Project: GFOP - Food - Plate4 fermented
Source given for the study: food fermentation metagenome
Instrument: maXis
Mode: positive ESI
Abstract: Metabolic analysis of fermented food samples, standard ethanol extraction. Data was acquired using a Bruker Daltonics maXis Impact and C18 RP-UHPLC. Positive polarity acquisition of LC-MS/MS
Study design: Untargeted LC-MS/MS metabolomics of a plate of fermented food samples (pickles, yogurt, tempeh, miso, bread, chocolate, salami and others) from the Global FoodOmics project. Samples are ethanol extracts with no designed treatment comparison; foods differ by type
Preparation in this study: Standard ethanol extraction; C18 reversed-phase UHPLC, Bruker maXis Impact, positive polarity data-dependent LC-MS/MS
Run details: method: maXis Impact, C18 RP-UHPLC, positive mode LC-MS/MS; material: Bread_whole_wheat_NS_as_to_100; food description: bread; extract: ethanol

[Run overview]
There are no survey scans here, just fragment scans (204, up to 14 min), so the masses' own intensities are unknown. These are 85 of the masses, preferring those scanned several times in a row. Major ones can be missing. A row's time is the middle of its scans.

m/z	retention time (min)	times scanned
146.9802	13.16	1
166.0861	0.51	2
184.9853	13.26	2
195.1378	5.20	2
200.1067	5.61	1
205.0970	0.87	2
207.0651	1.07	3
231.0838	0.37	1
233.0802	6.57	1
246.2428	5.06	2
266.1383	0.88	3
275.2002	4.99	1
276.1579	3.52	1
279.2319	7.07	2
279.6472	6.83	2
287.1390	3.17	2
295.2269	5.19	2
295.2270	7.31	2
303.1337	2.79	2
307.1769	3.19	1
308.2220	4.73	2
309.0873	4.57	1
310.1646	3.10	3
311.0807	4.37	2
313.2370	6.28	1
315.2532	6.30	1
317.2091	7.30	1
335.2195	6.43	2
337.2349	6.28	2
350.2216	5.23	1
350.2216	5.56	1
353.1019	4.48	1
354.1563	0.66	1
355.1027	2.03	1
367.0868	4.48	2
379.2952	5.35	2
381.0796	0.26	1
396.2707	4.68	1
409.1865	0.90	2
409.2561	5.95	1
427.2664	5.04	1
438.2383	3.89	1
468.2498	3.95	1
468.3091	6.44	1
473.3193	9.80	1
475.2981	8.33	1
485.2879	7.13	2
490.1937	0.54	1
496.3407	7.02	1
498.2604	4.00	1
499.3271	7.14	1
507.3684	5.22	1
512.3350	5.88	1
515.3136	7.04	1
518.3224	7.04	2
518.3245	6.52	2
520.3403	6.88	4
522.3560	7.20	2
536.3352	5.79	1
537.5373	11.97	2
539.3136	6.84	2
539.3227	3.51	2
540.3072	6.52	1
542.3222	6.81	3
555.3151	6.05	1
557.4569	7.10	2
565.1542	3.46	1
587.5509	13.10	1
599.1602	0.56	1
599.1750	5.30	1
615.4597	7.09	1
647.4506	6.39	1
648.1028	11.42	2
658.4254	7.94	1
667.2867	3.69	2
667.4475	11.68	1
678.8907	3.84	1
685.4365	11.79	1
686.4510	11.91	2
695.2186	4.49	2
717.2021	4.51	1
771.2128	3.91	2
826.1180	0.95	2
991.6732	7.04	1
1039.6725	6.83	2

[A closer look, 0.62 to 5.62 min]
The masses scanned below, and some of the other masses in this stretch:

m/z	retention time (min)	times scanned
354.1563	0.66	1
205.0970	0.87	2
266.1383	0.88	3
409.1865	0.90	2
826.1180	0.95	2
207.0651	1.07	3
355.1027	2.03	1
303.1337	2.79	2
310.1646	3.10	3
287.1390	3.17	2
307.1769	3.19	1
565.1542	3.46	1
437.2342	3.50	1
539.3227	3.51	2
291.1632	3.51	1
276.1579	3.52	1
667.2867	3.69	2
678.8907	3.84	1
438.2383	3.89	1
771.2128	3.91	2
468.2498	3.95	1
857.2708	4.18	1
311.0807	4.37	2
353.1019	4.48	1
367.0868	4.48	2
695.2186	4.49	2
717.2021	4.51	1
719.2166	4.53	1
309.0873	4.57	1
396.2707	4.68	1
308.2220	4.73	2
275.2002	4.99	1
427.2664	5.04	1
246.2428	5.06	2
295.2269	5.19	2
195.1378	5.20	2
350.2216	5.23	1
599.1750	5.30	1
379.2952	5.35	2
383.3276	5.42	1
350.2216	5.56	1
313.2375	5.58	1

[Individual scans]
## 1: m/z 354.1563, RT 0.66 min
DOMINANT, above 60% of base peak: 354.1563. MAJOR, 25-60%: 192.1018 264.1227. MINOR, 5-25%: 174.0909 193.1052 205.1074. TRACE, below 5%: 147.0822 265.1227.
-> Likely formula C17H23NO7 ([M+H]+, ion C17H24NO7+).
Fragment ions:
  174.0909 = C11H12NO+
  192.1018 = C11H14NO2+
  205.1074 = C9H17O5+
  264.1227 = C14H18NO4+ (C3H6O3 lost)
  354.1563 = C17H24NO7+ precursor

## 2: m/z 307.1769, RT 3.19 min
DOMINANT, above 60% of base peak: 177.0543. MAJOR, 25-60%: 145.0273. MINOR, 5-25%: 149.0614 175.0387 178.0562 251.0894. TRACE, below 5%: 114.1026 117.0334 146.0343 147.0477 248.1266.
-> [M+H]+ of C15H22N4O3; best candidate, uncertain: Feruloyl agmatine, COc1cc(C=CC(=O)NCCCCNC(=N)N)ccc1O. Class: Cinnamic acids and derivatives.
Possible structures for C15H22N4O3 [M+H]+ (probability):
  Feruloyl agmatine, COc1cc(C=CC(=O)NCCCCNC(=N)N)ccc1O: 51%
  not listed: 49%
Fragment ions:
  114.1026 = C5H12N3+
  145.0273 = C9H5O2+
  175.0387 = C10H7O3+
  177.0543 = C10H9O3+

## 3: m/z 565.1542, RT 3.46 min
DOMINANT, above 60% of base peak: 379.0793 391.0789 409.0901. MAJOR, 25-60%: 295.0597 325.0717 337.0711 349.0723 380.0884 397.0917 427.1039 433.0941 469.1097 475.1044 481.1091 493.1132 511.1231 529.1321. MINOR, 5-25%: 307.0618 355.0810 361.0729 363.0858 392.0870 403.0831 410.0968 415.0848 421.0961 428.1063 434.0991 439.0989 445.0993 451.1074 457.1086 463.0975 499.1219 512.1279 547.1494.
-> The ion is C26H29O14+. Class: Flavonoids.
Fragment ions:
  295.0597 = C17H11O5+
  325.0717 = C18H13O6+
  337.0711 = C19H13O6+
  355.0810 = C19H15O7+
  380.0884 = C21H16O7+•
  397.0917 = C21H17O8+
  410.0968 = C22H18O8+•
  415.0848 = C17H19O12+
  421.0961 = C16H21O13+
  427.1039 = C22H19O9+
  445.0993 = C18H21O13+
  451.1074 = C17H23O14+
  469.1097 = C24H21O10+
  475.1044 = C26H19O9+
  493.1132 = C26H21O10+
  499.1219 = C25H23O11+
  511.1231 = C26H23O11+ (3 H2O lost)
  529.1321 = C26H25O12+ (2 H2O lost)

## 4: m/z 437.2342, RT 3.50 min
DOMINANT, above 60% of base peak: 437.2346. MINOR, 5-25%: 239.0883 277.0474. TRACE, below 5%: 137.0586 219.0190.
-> Ion formula probably C18H38NaO10+. This ion alone may not settle the call.

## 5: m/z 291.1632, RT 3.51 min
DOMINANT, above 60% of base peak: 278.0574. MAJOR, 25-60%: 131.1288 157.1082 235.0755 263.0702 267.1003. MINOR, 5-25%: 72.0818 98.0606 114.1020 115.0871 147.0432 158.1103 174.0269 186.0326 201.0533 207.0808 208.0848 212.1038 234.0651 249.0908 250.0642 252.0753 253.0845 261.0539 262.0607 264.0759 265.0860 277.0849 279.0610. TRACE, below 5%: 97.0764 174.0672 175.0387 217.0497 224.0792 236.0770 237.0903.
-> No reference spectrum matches. Formula: undetermined. Low-mass fragments fit 131.1288 C5H15N4+, 114.1020 C5H12N3+.

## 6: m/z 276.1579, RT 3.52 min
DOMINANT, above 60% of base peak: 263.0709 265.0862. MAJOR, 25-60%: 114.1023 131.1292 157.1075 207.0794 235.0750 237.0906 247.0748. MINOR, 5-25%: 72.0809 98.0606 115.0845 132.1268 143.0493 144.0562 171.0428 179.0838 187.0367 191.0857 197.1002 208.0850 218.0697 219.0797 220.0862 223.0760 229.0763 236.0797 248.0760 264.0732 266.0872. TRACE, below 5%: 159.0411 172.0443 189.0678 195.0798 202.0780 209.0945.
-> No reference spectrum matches. Formula: undetermined. Low-mass fragments fit 157.1075 C6H13N4O+, 131.1292 C5H15N4+, 114.1023 C5H12N3+, 98.0606 C5H8NO+, 72.0809 C4H10N+.

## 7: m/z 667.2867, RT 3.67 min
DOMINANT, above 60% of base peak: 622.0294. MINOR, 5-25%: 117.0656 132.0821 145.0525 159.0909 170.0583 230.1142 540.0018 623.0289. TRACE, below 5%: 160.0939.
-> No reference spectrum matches. Formula: undetermined. Low-mass fragments fit 159.0909 C10H11N2+, 117.0656 C4H9N2O2+.

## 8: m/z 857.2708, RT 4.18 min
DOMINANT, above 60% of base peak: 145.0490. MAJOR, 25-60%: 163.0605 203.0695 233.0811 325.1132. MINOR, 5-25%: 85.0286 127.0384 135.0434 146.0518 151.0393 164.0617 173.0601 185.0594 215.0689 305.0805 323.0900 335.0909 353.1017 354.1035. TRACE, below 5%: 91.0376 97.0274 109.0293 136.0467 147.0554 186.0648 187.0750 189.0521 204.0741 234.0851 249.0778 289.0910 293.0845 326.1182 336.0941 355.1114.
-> Tentatively OCC1OC(OCC2OC(Oc3cc4c(cc3C3OCC5C(c6ccc7c(c6)OCO7)OCC35)OCO4)C(OC3OC(CO)C(O)C(O)C3O)C(O)C2O)C(O)C(O)C1O or a related isomer (C38H48O22, [M+H]+).
Possible structures for C38H48O22 [M+H]+ (probability):
  OCC1OC(OCC2OC(Oc3cc4c(cc3C3OCC5C(c6ccc7c(c6)OCO7)OCC35)OCO4)C(OC3OC(CO)C(O)C(O)C3O)C(O)C2O)C(O)C(O)C1O: 26%
  OCC1OC(OCC2OC(Oc3cc4c(cc3C3OCC5C(c6ccc7c(c6)OCO7)OCC35)OCO4)C(O)C(OC3OC(CO)C(O)C(O)C3O)C2O)C(O)C(O)C1O: 7%
  OCC1OC(OCC2OC(OCC3OC(Oc4cc5c(cc4C4OCC6C(c7ccc8c(c7)OCO8)OCC46)OCO5)C(O)C(O)C3O)C(O)C(O)C2O)C(O)C(O)C1O: 5%
  OCC1OC(OCC2OC(Oc3cc(C4OCC5C(c6ccc7c(c6)OCO7)OCC45)cc4c3OCO4)C(OC3OC(CO)C(O)C(O)C3O)C(O)C2O)C(O)C(O)C1O: 5%
  not listed: 57%
Fragment ions:
  85.0286 = C4H5O2+
  97.0274 = C5H5O2+
  127.0384 = C6H7O3+
  135.0434 = C8H7O2+
  145.0490 = C6H9O4+
  151.0393 = C8H7O3+
  163.0605 = C6H11O5+
  173.0601 = C11H9O2+
  185.0594 = C12H9O2+
  203.0695 = C12H11O3+
  215.0689 = C13H11O3+
  233.0811 = C13H13O4+
  289.0910 = C12H17O8+
  305.0805 = C19H13O4+
  323.0900 = C19H15O5+
  325.1132 = C12H21O10+
  335.0909 = C20H15O5+
  353.1017 = C20H17O6+

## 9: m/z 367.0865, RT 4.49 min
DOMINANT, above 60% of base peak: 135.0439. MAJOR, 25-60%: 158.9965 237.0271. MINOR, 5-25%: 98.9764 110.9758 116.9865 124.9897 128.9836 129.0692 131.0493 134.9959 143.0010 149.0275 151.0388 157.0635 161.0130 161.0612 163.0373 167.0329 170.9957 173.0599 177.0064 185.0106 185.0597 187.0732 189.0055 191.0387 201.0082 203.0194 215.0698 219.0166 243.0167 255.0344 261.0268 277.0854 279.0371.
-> Reads as calcium adduct ion (CaC7H23N2O12+).

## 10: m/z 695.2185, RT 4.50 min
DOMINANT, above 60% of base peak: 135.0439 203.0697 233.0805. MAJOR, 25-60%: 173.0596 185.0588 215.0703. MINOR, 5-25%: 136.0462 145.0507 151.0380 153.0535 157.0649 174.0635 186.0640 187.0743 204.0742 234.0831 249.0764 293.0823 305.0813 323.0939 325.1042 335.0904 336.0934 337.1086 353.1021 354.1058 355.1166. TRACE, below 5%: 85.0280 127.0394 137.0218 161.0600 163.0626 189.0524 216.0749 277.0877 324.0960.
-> Likely formula C32H38O17 ([M+H]+, ion C32H39O17+). Class: Lignan glycosides.
Possible structures for C32H38O17 [M+H]+ (probability):
  Neocuscutoside C, OCC1OC(OCC2OC(Oc3cc4c(cc3C3OCC5C(c6ccc7c(c6)OCO7)OCC35)OCO4)C(O)C(O)C2O)C(O)C(O)C1O: 20%
  Sesaminol glucosyl-(1->2)-glucoside, OCC1OC(OC2C(Oc3cc4c(cc3C3OCC5C(c6ccc7c(c6)OCO7)OCC35)OCO4)OC(CO)C(O)C2O)C(O)C(O)C1O: 16%
  OCC1OC(OC2C(CO)OC(Oc3cc4c(cc3C3OCC5C(c6ccc7c(c6)OCO7)OCC35)OCO4)C(O)C2O)C(O)C(O)C1O: 7%
  OCC1OC(OC2C(O)C(CO)OC(Oc3cc4c(cc3C3OCC5C(c6ccc7c(c6)OCO7)OCC35)OCO4)C2O)C(O)C(O)C1O: 4%
  not listed: 53%
Fragment ions:
  85.0280 = C4H5O2+
  127.0394 = C6H7O3+
  135.0439 = C8H7O2+
  151.0380 = C8H7O3+
  153.0535 = C8H9O3+
  157.0649 = C11H9O+
  161.0600 = C10H9O2+
  173.0596 = C11H9O2+
  185.0588 = C12H9O2+
  187.0743 = C12H11O2+
  203.0697 = C12H11O3+
  215.0703 = C13H11O3+
  233.0805 = C13H13O4+
  249.0764 = C13H13O5+
  305.0813 = C19H13O4+
  335.0904 = C20H15O5+
  353.1021 = C20H17O6+
  355.1166 = C20H19O6+

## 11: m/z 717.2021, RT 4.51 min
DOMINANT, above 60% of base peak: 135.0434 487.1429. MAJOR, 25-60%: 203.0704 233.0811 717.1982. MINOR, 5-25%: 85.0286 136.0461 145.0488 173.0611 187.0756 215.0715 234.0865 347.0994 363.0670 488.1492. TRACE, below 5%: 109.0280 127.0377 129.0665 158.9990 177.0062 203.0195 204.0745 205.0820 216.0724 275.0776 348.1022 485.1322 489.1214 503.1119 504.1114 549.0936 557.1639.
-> Appears at about the same time as scan 10, and together they fit one molecule, C32H38O17, as [M+H]+ there and [M+Na]+ here. The ion is then C32H38NaO17+.
Possible structures for C32H38O17 [M+Na]+ (probability):
  Neocuscutoside C, OCC1OC(OCC2OC(Oc3cc4c(cc3C3OCC5C(c6ccc7c(c6)OCO7)OCC35)OCO4)C(O)C(O)C2O)C(O)C(O)C1O: 8%
  Sesaminol glucosyl-(1->2)-glucoside, OCC1OC(OC2C(Oc3cc4c(cc3C3OCC5C(c6ccc7c(c6)OCO7)OCC35)OCO4)OC(CO)C(O)C2O)C(O)C(O)C1O: 7%
  OCC1OC(OC2C(CO)OC(Oc3cc4c(cc3C3OCC5C(c6ccc7c(c6)OCO7)OCC35)OCO4)C(O)C2O)C(O)C(O)C1O: 5%
  OCC1OC(OC2C(O)C(CO)OC(Oc3cc4c(cc3C3OCC5C(c6ccc7c(c6)OCO7)OCC35)OCO4)C2O)C(O)C(O)C1O: 4%
  O=C(c1ccc2c(c1)OCO2)C1COC(c2ccc3c(c2)OCO3)C1COC1OC(CO)C(OC2OC(CO)C(O)C(O)C2O)C(O)C1O: 3%
  not listed: 73%
Fragment ions:
  85.0286 = C4H5O2+
  135.0434 = C8H7O2+
  145.0488 = C6H9O4+
  187.0756 = C12H11O2+
  203.0704 = C12H11O3+
  233.0811 = C13H13O4+
  363.0670 = C15H16NaO9+
  717.1982 = C32H38NaO17+ precursor

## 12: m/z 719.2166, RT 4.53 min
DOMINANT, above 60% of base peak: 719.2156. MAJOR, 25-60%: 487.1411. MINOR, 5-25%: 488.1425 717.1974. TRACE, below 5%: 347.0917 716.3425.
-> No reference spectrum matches. Candidate ion formulas, none certain: C32H40NaO17+, score 0.58. The first would be C32H40O17 as [M+Na]+. If C32H40NaO17+: assigned product ions: 487.1411 C19H28NaO13+, 347.0917 C21H15O5+.

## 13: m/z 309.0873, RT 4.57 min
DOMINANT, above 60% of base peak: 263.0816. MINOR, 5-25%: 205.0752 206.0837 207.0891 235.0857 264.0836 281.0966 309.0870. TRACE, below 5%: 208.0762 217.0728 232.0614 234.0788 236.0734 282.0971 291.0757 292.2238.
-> Likely Flazin, O=C(O)c1cc2c([nH]c3ccccc32)c(-c2ccc(CO)o2)n1 (C17H12N2O4, [M+H]+). Class: Harmala alkaloids.
Possible structures for C17H12N2O4 [M+H]+ (probability):
  Flazin, O=C(O)c1cc2c([nH]c3ccccc32)c(-c2ccc(CO)o2)n1: 81%
  not listed: 19%
Fragment ions:
  205.0752 = C14H9N2+
  206.0837 = C14H10N2+•
  235.0857 = C15H11N2O+ (C2H2O3 lost)
  263.0816 = C16H11N2O2+ (CH2O2 lost)
  309.0870 = C17H13N2O4+ precursor

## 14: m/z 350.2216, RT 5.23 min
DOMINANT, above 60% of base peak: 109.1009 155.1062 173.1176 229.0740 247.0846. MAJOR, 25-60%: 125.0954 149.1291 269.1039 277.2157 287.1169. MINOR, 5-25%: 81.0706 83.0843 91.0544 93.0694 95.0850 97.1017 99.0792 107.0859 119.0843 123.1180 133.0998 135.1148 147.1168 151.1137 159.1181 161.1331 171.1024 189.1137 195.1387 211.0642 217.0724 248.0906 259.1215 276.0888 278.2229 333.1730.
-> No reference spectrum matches. Formula: undetermined. Low-mass fragments fit 173.1176 C9H17O3+, 161.1331 C12H17+, 147.1168 C11H15+, 109.1009 C8H13+, 107.0859 C8H11+, 97.1017 C7H13+, 95.0850 C7H11+, 93.0694 C7H9+, 91.0544 C7H7+, 81.0706 C6H9+.

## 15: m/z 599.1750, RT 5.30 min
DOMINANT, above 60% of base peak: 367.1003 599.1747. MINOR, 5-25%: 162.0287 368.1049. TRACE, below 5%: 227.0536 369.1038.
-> Likely formula C28H32O13 ([M+Na]+, ion C28H32NaO13+).

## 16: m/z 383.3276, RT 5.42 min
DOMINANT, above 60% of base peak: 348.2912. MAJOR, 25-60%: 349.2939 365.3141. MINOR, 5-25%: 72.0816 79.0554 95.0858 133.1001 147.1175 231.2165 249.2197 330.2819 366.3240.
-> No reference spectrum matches. Formula: undetermined. Precursor loses H2O + NH3 to 348.2912. Low-mass fragments fit 147.1175 C11H15+, 133.1001 C10H13+, 95.0858 C7H11+.

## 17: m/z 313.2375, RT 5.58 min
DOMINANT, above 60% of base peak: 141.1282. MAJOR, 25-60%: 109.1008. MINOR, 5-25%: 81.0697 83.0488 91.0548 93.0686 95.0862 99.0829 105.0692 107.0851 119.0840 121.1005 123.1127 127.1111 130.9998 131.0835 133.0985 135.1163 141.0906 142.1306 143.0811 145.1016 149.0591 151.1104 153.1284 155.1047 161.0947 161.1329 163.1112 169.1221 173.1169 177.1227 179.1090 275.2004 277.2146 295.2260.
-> The ion is C18H33O4+.
Fragment ions:
  81.0697 = C6H9+
  83.0488 = C5H7O+
  91.0548 = C7H7+
  95.0862 = C7H11+
  105.0692 = C8H9+
  107.0851 = C8H11+
  109.1008 = C8H13+
  121.1005 = C9H13+
  127.1111 = C8H15O+
  135.1163 = C10H15+
  141.0906 = C8H13O2+
  145.1016 = C11H13+
  149.0591 = C9H9O2+
  161.1329 = C12H17+
  163.1112 = C11H15O+
  169.1221 = C10H17O2+
  173.1169 = C9H17O3+
  277.2146 = C18H29O2+ (2 H2O lost)
  295.2260 = C18H31O3+ (H2O lost)

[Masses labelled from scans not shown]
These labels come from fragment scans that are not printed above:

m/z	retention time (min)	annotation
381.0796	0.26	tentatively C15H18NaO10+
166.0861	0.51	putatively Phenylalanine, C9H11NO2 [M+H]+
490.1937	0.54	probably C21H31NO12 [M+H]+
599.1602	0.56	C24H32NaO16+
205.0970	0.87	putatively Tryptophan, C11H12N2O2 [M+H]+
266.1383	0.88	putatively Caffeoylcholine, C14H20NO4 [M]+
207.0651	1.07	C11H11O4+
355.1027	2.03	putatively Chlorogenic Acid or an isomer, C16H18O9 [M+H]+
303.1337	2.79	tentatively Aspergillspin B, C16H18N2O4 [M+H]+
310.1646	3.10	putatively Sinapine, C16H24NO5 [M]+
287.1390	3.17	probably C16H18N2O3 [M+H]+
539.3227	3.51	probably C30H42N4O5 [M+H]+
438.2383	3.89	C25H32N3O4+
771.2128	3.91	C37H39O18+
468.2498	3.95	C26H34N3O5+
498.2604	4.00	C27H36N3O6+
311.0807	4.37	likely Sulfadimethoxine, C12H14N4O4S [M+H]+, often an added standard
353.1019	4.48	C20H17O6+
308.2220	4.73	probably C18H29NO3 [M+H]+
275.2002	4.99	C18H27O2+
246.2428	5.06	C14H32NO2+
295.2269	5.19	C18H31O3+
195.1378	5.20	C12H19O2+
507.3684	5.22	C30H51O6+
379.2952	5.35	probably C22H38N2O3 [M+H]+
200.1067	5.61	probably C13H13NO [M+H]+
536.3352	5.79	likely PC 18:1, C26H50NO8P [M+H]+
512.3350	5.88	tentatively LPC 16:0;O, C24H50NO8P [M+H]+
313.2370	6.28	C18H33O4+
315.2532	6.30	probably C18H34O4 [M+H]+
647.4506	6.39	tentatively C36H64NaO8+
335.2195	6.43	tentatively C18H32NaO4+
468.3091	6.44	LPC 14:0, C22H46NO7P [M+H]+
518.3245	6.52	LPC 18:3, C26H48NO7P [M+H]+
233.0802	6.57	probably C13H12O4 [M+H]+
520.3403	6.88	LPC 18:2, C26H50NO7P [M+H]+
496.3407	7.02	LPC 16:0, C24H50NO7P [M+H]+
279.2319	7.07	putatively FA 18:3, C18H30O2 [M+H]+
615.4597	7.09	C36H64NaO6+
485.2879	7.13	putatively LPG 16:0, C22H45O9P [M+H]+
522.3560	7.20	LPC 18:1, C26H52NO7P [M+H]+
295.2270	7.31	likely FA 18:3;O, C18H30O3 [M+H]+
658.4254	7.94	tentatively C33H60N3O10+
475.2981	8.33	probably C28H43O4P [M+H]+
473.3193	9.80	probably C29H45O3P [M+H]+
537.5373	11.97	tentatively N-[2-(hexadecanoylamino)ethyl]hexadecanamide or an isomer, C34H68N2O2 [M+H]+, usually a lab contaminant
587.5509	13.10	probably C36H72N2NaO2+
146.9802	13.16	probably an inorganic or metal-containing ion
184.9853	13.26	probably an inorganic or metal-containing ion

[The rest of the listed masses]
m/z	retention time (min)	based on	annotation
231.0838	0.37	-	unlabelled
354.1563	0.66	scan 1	probably C17H23NO7 [M+H]+
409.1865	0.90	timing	probably [2M+H]+ of the molecule that gives 205.0970 (putatively Tryptophan)
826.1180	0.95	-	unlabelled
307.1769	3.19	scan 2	tentatively Feruloyl agmatine, C15H22N4O3 [M+H]+
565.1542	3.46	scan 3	C26H29O14+
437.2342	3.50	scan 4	tentatively C18H38NaO10+
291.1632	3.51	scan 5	unlabelled
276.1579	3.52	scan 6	unlabelled
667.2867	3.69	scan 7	unlabelled
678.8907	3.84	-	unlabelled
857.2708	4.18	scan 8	tentatively OCC1OC(OCC2OC(Oc3cc4c(cc3C3OCC5C(c6ccc7c(c6)OCO7)OCC35)OCO4)C(OC3OC(CO)C(O)C(O)C3O)C(O)C2O)C(O)C(O)C1O or an isomer, C38H48O22 [M+H]+
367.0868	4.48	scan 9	probably a calcium adduct ion
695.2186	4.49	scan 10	probably C32H38O17 [M+H]+
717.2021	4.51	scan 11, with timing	probably [M+Na]+ of the molecule that gives 695.2186 (C32H38O17)
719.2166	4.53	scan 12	unlabelled
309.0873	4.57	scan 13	likely Flazin, C17H12N2O4 [M+H]+
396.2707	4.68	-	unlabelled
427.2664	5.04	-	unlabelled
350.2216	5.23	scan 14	unlabelled
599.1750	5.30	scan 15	probably C28H32O13 [M+Na]+
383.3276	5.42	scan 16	unlabelled
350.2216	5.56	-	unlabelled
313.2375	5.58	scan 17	C18H33O4+
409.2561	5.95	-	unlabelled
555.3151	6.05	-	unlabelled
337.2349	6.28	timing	probably [M+Na]+ of the molecule that gives 315.2532 (C18H34O4)
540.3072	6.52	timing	probably [M+Na]+ of the molecule that gives 518.3245 (LPC 18:3)
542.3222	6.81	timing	probably [M+Na]+ of the molecule that gives 520.3403 (LPC 18:2)
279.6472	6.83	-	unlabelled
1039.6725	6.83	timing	probably [2M+H]+ of the molecule that gives 520.3403 (LPC 18:2)
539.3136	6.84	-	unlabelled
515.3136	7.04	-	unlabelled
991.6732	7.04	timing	probably [2M+H]+ of the molecule that gives 496.3407 (LPC 16:0)
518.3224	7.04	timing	probably [M+Na]+ of the molecule that gives 496.3407 (LPC 16:0)
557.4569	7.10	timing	probably [2M+H]+ of the molecule that gives 279.2319 (putatively FA 18:3)
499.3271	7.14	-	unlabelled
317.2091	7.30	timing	probably [M+Na]+ of the molecule that gives 295.2270 (likely FA 18:3;O)
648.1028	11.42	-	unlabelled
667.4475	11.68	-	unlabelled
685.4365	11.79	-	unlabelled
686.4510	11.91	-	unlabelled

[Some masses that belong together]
- At 0.87 min, 2 masses probably come from one molecule, putatively Tryptophan (C11H12N2O2): 205.0970 [M+H]+ and 409.1865 [2M+H]+.
- At 4.49 min, 2 masses probably come from one molecule, C32H38O17: 695.2186 [M+H]+ and 717.2021 [M+Na]+.
- At 6.30 min, 2 masses probably come from one molecule, C18H34O4: 315.2532 [M+H]+ and 337.2349 [M+Na]+.
- At 6.52 min, 2 masses probably come from one molecule, LPC 18:3 (C26H48NO7P): 518.3245 [M+H]+ and 540.3072 [M+Na]+.
- At 6.88 min, 3 masses probably come from one molecule, LPC 18:2 (C26H50NO7P): 520.3403 [M+H]+, 542.3222 [M+Na]+ and 1039.6725 [2M+H]+.
- At 7.02 min, 3 masses probably come from one molecule, LPC 16:0 (C24H50NO7P): 496.3407 [M+H]+, 518.3224 [M+Na]+ and 991.6732 [2M+H]+.
- At 7.07 min, 2 masses probably come from one molecule, putatively FA 18:3 (C18H30O2): 279.2319 [M+H]+ and 557.4569 [2M+H]+.
- At 7.31 min, 2 masses probably come from one molecule, likely FA 18:3;O (C18H30O3): 295.2270 [M+H]+ and 317.2091 [M+Na]+.